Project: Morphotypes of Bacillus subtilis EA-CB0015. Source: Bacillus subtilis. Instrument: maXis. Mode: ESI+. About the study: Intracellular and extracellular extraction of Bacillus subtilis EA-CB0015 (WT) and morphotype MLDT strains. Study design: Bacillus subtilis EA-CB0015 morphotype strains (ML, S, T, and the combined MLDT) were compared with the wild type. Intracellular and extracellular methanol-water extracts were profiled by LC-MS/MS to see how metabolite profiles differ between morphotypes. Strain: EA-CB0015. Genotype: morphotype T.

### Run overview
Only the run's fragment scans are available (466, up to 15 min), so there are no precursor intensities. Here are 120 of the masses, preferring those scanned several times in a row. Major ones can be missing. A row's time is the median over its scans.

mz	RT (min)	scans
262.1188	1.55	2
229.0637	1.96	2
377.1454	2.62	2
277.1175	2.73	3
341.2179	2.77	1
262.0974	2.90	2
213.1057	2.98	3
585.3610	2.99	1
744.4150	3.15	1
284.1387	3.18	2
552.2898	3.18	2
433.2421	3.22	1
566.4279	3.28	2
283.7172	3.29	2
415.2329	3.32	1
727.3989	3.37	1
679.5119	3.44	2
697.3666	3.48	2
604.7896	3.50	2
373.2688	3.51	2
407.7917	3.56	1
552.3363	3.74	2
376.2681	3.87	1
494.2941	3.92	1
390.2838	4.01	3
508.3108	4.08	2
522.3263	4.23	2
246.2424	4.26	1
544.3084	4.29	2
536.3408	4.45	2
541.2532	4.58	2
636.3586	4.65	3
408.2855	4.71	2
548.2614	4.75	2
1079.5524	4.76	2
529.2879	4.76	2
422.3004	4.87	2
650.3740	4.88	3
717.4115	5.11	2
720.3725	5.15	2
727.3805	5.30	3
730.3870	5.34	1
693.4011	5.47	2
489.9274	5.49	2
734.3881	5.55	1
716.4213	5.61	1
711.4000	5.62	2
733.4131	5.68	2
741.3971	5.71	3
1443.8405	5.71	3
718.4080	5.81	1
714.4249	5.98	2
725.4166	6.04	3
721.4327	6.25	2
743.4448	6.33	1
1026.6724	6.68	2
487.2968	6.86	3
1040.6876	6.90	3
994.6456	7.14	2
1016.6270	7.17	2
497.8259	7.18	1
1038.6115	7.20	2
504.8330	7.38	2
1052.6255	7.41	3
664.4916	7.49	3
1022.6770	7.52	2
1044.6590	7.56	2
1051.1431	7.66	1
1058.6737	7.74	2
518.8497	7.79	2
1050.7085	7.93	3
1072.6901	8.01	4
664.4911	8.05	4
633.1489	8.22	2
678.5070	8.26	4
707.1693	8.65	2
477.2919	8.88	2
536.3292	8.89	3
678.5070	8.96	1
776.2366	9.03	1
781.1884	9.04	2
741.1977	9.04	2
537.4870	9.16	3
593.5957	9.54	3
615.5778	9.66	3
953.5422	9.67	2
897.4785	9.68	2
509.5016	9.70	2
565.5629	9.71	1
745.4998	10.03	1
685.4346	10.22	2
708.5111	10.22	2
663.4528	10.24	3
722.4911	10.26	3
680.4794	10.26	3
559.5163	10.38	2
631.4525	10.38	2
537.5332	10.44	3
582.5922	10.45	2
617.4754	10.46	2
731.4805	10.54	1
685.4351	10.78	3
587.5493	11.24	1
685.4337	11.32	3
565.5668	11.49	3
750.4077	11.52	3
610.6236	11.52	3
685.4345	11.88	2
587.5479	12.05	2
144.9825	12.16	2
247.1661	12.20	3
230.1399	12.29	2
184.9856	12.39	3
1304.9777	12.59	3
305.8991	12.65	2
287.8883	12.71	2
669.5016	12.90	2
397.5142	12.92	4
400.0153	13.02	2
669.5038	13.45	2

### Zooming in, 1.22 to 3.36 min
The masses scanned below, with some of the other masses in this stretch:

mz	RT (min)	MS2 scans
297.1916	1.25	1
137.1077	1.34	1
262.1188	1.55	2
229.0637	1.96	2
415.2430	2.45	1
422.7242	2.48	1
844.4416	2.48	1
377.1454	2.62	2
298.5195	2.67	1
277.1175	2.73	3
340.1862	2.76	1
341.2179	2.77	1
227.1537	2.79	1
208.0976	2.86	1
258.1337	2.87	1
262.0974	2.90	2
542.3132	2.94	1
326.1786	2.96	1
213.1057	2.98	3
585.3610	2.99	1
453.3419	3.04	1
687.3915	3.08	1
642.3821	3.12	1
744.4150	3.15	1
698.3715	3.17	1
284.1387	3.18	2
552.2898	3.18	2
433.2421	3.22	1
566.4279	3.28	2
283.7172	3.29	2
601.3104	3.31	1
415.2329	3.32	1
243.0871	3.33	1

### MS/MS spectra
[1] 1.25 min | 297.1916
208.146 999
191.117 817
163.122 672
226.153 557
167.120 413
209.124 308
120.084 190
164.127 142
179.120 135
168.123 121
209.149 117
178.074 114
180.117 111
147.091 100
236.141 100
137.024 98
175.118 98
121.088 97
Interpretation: Ion formula probably C14H25N4O3+. A better scan would help confirm this. Estimated probability 0.79.
Peaks: 236.141 C12H18N3O2+; 208.146 C11H18N3O+; 191.117 C11H15N2O+; 175.118 C6H15N4O2+; 163.122 C10H15N2+; 147.091 C9H11N2+; 137.024 C7H5O3+

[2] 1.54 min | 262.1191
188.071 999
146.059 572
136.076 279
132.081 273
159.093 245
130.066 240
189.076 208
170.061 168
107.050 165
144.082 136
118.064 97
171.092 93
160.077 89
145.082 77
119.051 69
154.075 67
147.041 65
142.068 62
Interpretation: [M+H]+ of C13H15N3O3; a weak lead is Glycyl-tryptophan, NCC(=O)NC(Cc1c[nH]c2ccccc12)C(=O)O or something close to it. Estimated probability 0.70. Likely class: Carboxylic acids and derivatives.
Peaks: 188.071 C11H10NO2+; 171.092 C11H11N2+; 170.061 C11H8NO+; 160.077 C10H10NO+; 159.093 C10H11N2+; 146.059 C9H8NO+; 144.082 C10H10N+; 136.076 C8H10NO+; 132.081 C9H10N+; 130.066 C9H8N+; 119.051 C8H7O+; 107.050 C7H7O+

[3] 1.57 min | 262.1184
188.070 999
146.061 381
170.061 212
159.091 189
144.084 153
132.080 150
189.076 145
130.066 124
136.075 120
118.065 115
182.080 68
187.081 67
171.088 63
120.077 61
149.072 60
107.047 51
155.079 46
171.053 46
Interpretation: [M+H]+ of C13H15N3O3; a weak lead is Glycyl-tryptophan, NCC(=O)NC(Cc1c[nH]c2ccccc12)C(=O)O or something close to it. Estimated probability 0.68. Likely class: Carboxylic acids and derivatives.
Peaks: 188.070 C11H10NO2+; 170.061 C11H8NO+; 149.072 C8H9N2O+; 146.061 C9H8NO+; 132.080 C9H10N+; 130.066 C9H8N+; 120.077 C3H10N3O2+; 118.065 C8H8N+

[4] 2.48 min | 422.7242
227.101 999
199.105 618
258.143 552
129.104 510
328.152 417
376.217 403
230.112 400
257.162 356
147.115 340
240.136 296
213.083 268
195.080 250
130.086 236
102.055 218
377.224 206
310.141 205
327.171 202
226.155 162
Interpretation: Fragments with one fitting formula: 129.104 C6H13N2O+, 102.055 C4H8NO2+.

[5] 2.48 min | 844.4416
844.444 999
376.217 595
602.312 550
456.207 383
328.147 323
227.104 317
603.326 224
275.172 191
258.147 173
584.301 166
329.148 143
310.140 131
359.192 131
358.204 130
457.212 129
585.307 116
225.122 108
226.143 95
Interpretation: Ion formula probably C36H62N9O14+. Estimated probability 0.68.

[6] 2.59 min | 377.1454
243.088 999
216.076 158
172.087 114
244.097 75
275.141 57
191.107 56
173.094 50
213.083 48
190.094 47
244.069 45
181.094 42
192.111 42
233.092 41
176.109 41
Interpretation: Likely Riboflavin, Cc1cc2nc3c(=O)[nH]c(=O)nc-3n(CC(O)C(O)C(O)CO)c2cc1C (C17H20N4O6, [M+H]+). Estimated probability 0.74. Likely class: Pteridines and derivatives.
Peaks: 275.141 C15H19N2O3+; 244.097 C14H14NO3+; 233.092 C12H13N2O3+; 216.076 C11H10N3O2+; 213.083 C4H13N4O6+; 191.107 C12H15O2+; 181.094 C4H13N4O4+; 172.087 C10H10N3+
Possible structures for C17H20N4O6 [M+H]+ (probability): 74% Riboflavin, Cc1cc2nc3c(=O)[nH]c(=O)nc-3n(CC(O)C(O)C(O)CO)c2cc1C; 9% Cc1cc2nc(-c3nnco3)c(=O)n(CC(O)C(O)C(O)CO)c2cc1C; 4% Cc1cc2nc3[nH]c(=O)n(CC(O)C(O)C(O)CO)c(=O)c3nc2cc1C; 13% other

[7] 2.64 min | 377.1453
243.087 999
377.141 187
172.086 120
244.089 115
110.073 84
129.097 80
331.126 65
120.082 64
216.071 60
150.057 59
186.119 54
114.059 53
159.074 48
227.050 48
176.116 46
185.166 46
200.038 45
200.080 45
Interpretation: Tentatively Riboflavin, Cc1cc2nc3c(=O)[nH]c(=O)nc-3n(CC(O)C(O)C(O)CO)c2cc1C (C17H20N4O6, [M+H]+). Estimated probability 0.58. Likely class: Pteridines and derivatives.
Peaks: 172.086 C10H10N3+; 150.057 C8H8NO2+; 120.082 C8H10N+
Possible structures for C17H20N4O6 [M+H]+ (probability): 58% Riboflavin, Cc1cc2nc3c(=O)[nH]c(=O)nc-3n(CC(O)C(O)C(O)CO)c2cc1C; 7% Cc1ccc2c(nc3c(=O)[nH]c(=O)nc-3n2CC(O)C(O)C(O)CO)c1C; 35% other

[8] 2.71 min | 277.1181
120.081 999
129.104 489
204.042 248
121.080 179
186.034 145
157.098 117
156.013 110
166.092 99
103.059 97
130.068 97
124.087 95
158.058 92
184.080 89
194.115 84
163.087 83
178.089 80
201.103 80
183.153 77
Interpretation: Ion formula probably C14H17N2O4+. Estimated probability 0.68. Likely class: Carboxylic acids and derivatives.
Peaks: 201.103 C12H13N2O+; 163.087 C9H11N2O+; 157.098 C7H13N2O2+; 129.104 C6H13N2O+; 120.081 C8H10N+

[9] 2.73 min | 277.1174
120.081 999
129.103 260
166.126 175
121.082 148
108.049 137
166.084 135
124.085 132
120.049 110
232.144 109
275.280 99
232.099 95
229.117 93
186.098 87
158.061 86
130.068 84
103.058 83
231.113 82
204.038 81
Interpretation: Ion formula probably C14H17N2O4+. Estimated probability 0.86. Likely class: Carboxylic acids and derivatives.
Peaks: 232.099 C13H14NO3+; 231.113 C13H15N2O2+; 158.061 C10H8NO+; 129.103 C6H13N2O+; 120.081 C8H10N+
Possible structures for C14H18N2O5 [M+H-H2O]+ (probability): 26% Glutamylphenylalanine, NC(CCC(=O)NC(Cc1ccccc1)C(=O)O)C(=O)O; 74% other

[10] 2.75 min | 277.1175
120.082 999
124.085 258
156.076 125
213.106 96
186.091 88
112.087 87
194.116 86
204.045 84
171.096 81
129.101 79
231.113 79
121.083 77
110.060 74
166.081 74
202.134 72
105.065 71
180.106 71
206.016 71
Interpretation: C14H17N2O4+; most likely C14H16N2O4 as [M+H]+. No structure assigned. Estimated probability 0.74. Likely class: Carboxylic acids and derivatives.
Peaks: 231.113 C13H15N2O2+; 186.091 C12H12NO+; 120.082 C8H10N+; 110.060 C6H8NO+; 105.065 C3H9N2O2+
Possible structures for C14H18N2O5 [M+H-H2O]+ (probability): 12% Glutamylphenylalanine, NC(CCC(=O)NC(Cc1ccccc1)C(=O)O)C(=O)O; 6% Aspartame, COC(=O)C(Cc1ccccc1)NC(=O)C(N)CC(=O)O; 82% other

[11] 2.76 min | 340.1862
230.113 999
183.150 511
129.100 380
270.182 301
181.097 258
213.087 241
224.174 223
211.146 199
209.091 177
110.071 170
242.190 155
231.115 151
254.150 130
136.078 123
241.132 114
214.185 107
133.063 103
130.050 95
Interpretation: Ion formula probably C16H26N3O5+. A better scan would help confirm this. Estimated probability 0.81.
Peaks: 270.182 C13H24N3O3+; 254.150 C12H20N3O3+; 230.113 C9H16N3O4+; 224.174 C12H22N3O+; 213.087 C9H13N2O4+; 211.146 C11H19N2O2+; 209.091 C10H13N2O3+; 183.150 C10H19N2O+; 181.097 C9H13N2O2+; 130.050 C5H8NO3+; 110.071 C5H8N3+

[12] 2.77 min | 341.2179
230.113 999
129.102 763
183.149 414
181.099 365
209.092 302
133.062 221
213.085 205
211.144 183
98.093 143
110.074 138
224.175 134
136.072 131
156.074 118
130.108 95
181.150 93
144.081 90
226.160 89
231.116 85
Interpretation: Candidate ion formulas, none certain: C16H29N4O4+ 0.18.

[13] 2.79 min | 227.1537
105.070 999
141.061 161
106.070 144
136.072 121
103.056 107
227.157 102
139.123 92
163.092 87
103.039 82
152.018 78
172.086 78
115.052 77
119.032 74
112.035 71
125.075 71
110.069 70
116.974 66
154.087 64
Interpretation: C15H19N2+; most likely C15H18N2 as [M+H]+. No structure assigned. Estimated probability 0.80.
Peaks: 227.157 precursor; 139.123 C8H15N2+; 105.070 C8H9+; 103.056 C8H7+

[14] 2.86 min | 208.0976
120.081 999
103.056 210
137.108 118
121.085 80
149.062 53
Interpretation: Likely N-acetylphenylalanine, CC(=O)NC(Cc1ccccc1)C(=O)O (C11H13NO3, [M+H]+). Estimated probability 0.76. Likely class: Carboxylic acids and derivatives. A better scan would help confirm this.
Peaks: 120.081 C8H10N+ phenylalanine immonium
Possible structures for C11H13NO3 [M+H]+ (probability): 76% N-acetylphenylalanine, CC(=O)NC(Cc1ccccc1)C(=O)O; 24% other

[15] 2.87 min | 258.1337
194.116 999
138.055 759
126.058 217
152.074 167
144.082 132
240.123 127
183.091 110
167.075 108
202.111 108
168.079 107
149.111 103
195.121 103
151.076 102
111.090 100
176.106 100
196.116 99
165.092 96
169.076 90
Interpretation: Ion formula probably C12H20NO5+. Estimated probability 0.59.
Peaks: 240.123 C12H18NO4+; 194.116 C11H16NO2+; 176.106 C11H14NO+; 165.092 C10H13O2+; 151.076 C9H11O2+; 144.082 C10H10N+; 138.055 C7H8NO2+

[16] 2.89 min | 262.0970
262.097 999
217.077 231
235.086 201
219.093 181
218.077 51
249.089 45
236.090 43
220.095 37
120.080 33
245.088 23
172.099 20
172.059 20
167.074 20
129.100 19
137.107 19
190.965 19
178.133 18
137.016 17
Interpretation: C16H12N3O+; most likely C16H11N3O as [M+H]+. No structure assigned. Estimated probability 0.83.
Peaks: 262.097 precursor; 235.086 C15H11N2O+; 219.093 C15H11N2+; 217.077 C15H9N2+

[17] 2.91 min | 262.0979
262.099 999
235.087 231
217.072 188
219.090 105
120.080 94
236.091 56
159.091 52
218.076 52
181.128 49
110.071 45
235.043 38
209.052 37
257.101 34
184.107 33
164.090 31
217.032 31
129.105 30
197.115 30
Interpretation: Ion formula probably C16H12N3O+.

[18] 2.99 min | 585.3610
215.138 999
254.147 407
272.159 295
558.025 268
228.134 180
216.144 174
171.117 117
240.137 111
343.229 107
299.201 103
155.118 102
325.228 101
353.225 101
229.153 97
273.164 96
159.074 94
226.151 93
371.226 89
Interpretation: C27H49N6O8+; most likely C27H48N6O8 as [M+H]+. No structure assigned. Estimated probability 0.90. Likely class: Polypeptides. A better scan would help confirm this.
Peaks: 371.226 C12H31N6O7+; 254.147 C7H20N5O5+; 228.134 C10H18N3O3+; 226.151 C6H20N5O4+; 216.144 C8H18N5O2+; 171.117 C13H15+; 155.118 C8H15N2O+

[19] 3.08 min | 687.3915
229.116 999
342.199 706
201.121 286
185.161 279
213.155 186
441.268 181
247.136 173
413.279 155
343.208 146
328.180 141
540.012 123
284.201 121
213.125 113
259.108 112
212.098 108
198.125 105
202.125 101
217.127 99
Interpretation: C31H55N6O11+; most likely C31H54N6O11 as [M+H]+. No structure assigned. A better scan would help confirm this. Estimated probability 0.88.
Peaks: 284.201 C19H26NO+; 259.108 C14H15N2O3+; 229.116 C5H17N4O6+; 213.125 C10H17N2O3+; 198.125 C9H16N3O2+

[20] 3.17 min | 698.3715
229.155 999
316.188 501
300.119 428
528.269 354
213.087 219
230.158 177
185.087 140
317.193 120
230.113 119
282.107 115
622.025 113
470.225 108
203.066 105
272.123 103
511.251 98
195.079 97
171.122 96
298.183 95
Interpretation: Ion formula probably C31H52N7O11+. Estimated probability 0.59.
Peaks: 230.113 C9H16N3O4+; 229.155 C11H21N2O3+; 213.087 C9H13N2O4+; 195.079 C9H11N2O3+

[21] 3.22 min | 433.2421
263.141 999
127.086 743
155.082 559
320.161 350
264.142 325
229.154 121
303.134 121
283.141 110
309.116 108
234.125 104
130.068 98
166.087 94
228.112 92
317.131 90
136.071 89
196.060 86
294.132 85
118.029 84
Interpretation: Ion formula probably C22H33N4O5+. A better scan would help confirm this. Estimated probability 0.74.
Peaks: 320.161 C16H22N3O4+; 303.134 C16H19N2O4+; 294.132 C15H20NO5+; 283.141 C12H19N4O4+; 263.141 C14H19N2O3+; 234.125 C12H16N3O2+; 229.154 C11H21N2O3+; 166.087 C9H12NO2+; 155.082 C7H11N2O2+; 136.071 C3H10N3O3+; 127.086 C6H11N2O+; 118.029 C7H4NO+
Possible structures for C22H32N4O5 [M+H]+ (probability): 13% CC(N)C(=O)NC(C(=O)N1CCCC1C(=O)NC(Cc1ccccc1)C(=O)O)C(C)C; 3% CCC(C)C(N)C(=O)NCC(=O)N1CCCC1C(=O)NC(Cc1ccccc1)C(=O)O (in silico); 84% other

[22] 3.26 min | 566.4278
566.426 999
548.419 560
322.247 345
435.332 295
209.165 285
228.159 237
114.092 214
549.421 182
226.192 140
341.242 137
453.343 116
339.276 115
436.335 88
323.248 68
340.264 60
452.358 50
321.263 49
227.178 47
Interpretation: C30H56N5O5+; most likely C30H55N5O5 as [M+H]+. No structure assigned. Estimated probability 0.84.
Peaks: 566.426 precursor; 548.419 C30H54N5O4+; 453.343 C24H45N4O4+; 452.358 C24H46N5O3+; 435.332 C24H43N4O3+; 341.242 C18H33N2O4+; 339.276 C18H35N4O2+; 228.159 C12H22NO3+; 227.178 C12H23N2O2+; 226.192 C12H24N3O+; 209.165 C12H21N2O+; 114.092 C6H12NO+
Possible structures for C30H55N5O5 [M+H]+ (probability): 45% O=C1CCCCCNC(=O)CCCCCNC(=O)CCCCCNC(=O)CCCCCNC(=O)CCCCCN1; 55% other

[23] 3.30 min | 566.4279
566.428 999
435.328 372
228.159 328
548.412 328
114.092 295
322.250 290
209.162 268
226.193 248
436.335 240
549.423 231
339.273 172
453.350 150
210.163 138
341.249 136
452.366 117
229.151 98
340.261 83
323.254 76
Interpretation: C30H56N5O5+; most likely C30H55N5O5 as [M+H]+. No structure assigned. A better scan would help confirm this. Estimated probability 0.79.
Peaks: 566.428 precursor; 453.350 C29H45N2O2+; 452.366 C29H46N3O+; 436.335 C28H42N3O+; 340.261 C18H34N3O3+; 322.250 C18H32N3O2+; 228.159 C12H22NO3+; 226.193 C12H24N3O+; 209.162 C7H21N4O3+; 114.092 C6H12NO+
Possible structures for C30H55N5O5 [M+H]+ (probability): 32% O=C1CCCCCNC(=O)CCCCCNC(=O)CCCCCNC(=O)CCCCCNC(=O)CCCCCN1; 68% other

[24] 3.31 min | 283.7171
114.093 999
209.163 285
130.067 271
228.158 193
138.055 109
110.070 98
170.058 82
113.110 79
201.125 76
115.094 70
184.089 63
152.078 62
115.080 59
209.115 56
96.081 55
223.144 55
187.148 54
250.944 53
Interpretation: No confident match or formula.

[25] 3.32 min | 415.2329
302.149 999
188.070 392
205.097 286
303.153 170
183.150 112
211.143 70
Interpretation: [M+H]+ of C22H30N4O4; a weak lead is CCC(C)C(N)C(=O)N1CCCC1C(=O)NC(Cc1c[nH]c2ccccc12)C(=O)O or something close to it. Estimated probability 0.52. Likely class: Carboxylic acids and derivatives.
Peaks: 302.149 C16H20N3O3+; 211.143 C11H19N2O2+; 205.097 C11H13N2O2+; 188.070 C11H10NO2+; 183.150 C10H19N2O+
Possible structures for C22H30N4O4 [M+H]+ (probability): 24% CCC(C)C(N)C(=O)N1CCCC1C(=O)NC(Cc1c[nH]c2ccccc12)C(=O)O; 16% CC(C)CC(N)C(=O)N1CCCC1C(=O)NC(Cc1c[nH]c2ccccc12)C(=O)O; 60% other

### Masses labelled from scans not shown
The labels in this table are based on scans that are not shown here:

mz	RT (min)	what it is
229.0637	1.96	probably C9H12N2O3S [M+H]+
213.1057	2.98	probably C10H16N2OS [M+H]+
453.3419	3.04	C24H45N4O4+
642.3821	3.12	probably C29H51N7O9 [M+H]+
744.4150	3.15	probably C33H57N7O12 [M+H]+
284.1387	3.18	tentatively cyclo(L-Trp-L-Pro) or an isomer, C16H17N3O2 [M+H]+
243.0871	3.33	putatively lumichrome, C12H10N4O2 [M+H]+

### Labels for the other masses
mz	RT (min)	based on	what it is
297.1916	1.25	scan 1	tentatively C14H25N4O3+
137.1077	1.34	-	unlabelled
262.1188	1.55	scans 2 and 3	tentatively Glycyl-tryptophan or an isomer, C13H15N3O3 [M+H]+
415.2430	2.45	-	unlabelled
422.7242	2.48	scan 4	unlabelled
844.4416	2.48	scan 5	tentatively C36H62N9O14+
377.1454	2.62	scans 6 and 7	likely Riboflavin, C17H20N4O6 [M+H]+
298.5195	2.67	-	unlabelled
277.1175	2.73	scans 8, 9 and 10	probably C14H16N2O4 [M+H]+
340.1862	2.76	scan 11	tentatively C16H26N3O5+
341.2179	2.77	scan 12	unlabelled
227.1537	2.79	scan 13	probably C15H18N2 [M+H]+
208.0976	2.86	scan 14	likely N-acetylphenylalanine, C11H13NO3 [M+H]+
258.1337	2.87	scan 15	tentatively C12H20NO5+
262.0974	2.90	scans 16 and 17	probably C16H11N3O [M+H]+
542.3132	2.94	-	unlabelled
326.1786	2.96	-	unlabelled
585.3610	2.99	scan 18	probably C27H48N6O8 [M+H]+
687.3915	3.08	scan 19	probably C31H54N6O11 [M+H]+
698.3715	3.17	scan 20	tentatively C31H52N7O11+
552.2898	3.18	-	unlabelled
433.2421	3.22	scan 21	tentatively C22H33N4O5+
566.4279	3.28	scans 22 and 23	probably C30H55N5O5 [M+H]+
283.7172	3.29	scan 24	unlabelled
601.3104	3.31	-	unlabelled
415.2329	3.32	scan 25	tentatively CCC(C)C(N)C(=O)N1CCCC1C(=O)NC(Cc1c[nH]c2ccccc12)C(=O)O or an isomer, C22H30N4O4 [M+H]+